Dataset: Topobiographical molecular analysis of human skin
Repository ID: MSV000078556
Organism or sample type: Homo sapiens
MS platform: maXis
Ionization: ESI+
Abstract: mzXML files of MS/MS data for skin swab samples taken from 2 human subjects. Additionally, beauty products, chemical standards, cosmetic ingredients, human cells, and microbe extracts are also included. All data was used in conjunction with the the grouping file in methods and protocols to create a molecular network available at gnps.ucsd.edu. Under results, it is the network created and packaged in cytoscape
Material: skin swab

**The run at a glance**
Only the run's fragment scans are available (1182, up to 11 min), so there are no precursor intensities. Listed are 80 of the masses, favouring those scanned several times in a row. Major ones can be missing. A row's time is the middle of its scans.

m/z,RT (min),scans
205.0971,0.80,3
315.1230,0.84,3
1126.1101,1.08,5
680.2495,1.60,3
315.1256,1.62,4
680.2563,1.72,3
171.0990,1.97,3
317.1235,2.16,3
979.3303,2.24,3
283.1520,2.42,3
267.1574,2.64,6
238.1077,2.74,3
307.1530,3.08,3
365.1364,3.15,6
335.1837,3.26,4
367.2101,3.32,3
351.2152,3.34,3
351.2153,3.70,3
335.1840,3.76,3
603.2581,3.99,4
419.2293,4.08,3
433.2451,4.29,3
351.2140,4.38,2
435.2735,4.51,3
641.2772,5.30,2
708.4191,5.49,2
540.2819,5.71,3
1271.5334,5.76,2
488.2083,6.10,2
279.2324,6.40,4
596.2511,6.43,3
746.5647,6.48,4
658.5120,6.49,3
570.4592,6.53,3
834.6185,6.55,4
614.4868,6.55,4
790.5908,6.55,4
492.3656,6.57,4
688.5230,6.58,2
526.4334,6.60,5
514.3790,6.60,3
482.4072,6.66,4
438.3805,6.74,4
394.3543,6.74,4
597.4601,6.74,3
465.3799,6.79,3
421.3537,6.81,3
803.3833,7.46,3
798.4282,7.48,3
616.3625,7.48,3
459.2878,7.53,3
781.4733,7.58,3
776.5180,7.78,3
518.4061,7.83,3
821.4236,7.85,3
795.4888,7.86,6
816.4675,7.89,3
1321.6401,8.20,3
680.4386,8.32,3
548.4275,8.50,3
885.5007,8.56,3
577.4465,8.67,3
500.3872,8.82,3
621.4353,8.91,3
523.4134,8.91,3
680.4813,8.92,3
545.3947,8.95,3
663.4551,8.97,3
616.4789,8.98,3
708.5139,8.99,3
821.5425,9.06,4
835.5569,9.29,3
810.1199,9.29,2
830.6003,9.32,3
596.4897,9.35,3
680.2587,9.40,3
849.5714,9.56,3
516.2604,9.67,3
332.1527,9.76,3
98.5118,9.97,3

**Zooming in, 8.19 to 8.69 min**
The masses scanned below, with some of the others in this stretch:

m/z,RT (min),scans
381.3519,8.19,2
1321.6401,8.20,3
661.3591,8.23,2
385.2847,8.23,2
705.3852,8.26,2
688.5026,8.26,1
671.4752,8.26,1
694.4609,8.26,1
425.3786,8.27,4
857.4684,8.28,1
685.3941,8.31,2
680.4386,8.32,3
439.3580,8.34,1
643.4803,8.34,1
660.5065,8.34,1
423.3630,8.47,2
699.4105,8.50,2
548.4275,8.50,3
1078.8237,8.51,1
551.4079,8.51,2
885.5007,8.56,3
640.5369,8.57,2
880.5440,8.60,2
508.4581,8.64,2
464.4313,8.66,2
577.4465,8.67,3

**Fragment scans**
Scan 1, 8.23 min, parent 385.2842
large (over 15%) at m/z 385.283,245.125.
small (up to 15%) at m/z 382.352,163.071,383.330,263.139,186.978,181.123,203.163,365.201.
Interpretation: Composition C29H37+; not identified further. May be an in-source fragment.

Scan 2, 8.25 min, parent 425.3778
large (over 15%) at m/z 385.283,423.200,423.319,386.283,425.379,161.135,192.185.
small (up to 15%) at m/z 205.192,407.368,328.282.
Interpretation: Composition C30H49O+; not identified further. A better scan would help confirm this. Much of the strong signal is not assigned to this ion.

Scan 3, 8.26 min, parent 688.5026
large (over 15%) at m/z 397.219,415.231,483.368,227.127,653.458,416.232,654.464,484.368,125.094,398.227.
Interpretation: Composition C37H70NO10+; not identified further. Class: Glycerolipids.
Assigned peaks:
- 653.458 C37H65O9+
- 483.368 C28H51O6+
- 415.231 C21H35O8+
- 227.127 C12H19O4+
- 125.094 C8H13O+

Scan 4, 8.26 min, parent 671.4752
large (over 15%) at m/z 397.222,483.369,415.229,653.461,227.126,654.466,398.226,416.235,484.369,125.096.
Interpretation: Ion formula probably C37H67O10+.
Assigned peaks:
- 653.461 C37H65O9+
- 483.369 C28H51O6+
- 415.229 C21H35O8+
- 397.222 C21H33O7+
- 227.126 C12H19O4+
- 125.096 C8H13O+

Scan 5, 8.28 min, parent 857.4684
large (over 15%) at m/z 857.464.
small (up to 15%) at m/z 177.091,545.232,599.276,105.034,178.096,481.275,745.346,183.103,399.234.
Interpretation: Ion formula probably C45H70NaO14+. Another ion of the same compound would help confirm this.
Assigned peaks:
- 857.464 C45H70NaO14+ precursor
- 183.103 C10H15O3+
- 177.091 C11H13O2+
- 105.034 C7H5O+

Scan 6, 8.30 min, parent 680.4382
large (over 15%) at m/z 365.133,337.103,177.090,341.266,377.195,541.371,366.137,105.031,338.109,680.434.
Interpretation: C37H62NO10+; most likely C37H58O10 as [M+NH4]+. No structure assigned.
Assigned peaks:
- 680.434 C37H62NO10+ precursor
- 541.371 C30H53O8+
- 377.195 C21H29O6+
- 341.266 C20H37O4+
- 177.090 C11H13O2+
- 105.031 C7H5O+

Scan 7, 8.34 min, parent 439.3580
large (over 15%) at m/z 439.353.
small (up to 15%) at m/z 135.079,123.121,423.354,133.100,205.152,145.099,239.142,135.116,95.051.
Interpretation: Ion formula probably C30H47O2+.

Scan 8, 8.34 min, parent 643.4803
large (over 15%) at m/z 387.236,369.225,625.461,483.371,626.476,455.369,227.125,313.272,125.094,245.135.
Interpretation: Ion formula probably C36H67O9+.
Assigned peaks:
- 625.461 C36H65O8+
- 483.371 C28H51O6+
- 455.369 C27H51O5+
- 387.236 C20H35O7+
- 369.225 C20H33O6+
- 313.272 C19H37O3+
- 245.135 C12H21O5+
- 227.125 C12H19O4+
- 125.094 C8H13O+

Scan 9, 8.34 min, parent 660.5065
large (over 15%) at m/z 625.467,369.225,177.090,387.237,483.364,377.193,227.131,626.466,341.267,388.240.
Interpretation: Ion formula probably C36H70NO9+. A better scan would help confirm this.
Assigned peaks:
- 626.466 C35H64NO8+
- 625.467 C36H65O8+
- 483.364 C28H51O6+
- 387.237 C20H35O7+
- 341.267 C20H37O4+
- 177.090 C11H13O2+

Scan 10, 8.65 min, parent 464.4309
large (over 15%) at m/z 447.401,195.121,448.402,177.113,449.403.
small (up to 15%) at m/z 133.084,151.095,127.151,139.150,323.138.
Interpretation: Composition C26H58NO5+; not identified further. Class: Organooxygen compounds.
Assigned peaks:
- 448.402 C25H54NO5+
- 447.401 C26H55O5+
- 195.121 C8H19O5+
- 151.095 C6H15O4+

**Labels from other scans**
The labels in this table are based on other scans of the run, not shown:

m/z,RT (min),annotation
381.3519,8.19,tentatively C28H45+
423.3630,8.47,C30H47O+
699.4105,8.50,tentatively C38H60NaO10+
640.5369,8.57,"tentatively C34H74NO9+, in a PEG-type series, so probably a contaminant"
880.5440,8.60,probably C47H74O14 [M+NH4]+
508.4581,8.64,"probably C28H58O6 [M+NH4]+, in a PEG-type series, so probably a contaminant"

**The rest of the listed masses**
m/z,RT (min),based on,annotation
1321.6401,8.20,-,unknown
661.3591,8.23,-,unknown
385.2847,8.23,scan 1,probably C29H37+
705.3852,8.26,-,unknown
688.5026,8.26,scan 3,C37H70NO10+
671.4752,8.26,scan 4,tentatively C37H67O10+
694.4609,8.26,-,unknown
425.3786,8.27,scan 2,probably C30H49O+ (the spectrum may be mixed)
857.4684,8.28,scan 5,tentatively C45H70NaO14+
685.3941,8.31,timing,probably [M+Na]+ of the molecule that gives 680.4386 (C37H58O10)
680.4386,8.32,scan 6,probably C37H58O10 [M+NH4]+
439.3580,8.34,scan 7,tentatively C30H47O2+
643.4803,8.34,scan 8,tentatively C36H67O9+
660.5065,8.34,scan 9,tentatively C36H70NO9+
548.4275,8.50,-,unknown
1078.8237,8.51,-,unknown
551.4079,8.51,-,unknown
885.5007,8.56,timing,probably [M+Na]+ of the molecule that gives 880.5440 (C47H74O14)
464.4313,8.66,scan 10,"C26H58NO5+, in a PEG-type series, so probably a contaminant"
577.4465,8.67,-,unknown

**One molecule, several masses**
- At 8.32 min, 2 masses probably come from one molecule, C37H58O10: 680.4386 [M+NH4]+ and 685.3941 [M+Na]+.
- At 8.60 min, 2 masses probably come from one molecule, C47H74O14: 880.5440 [M+NH4]+ and 885.5007 [M+Na]+.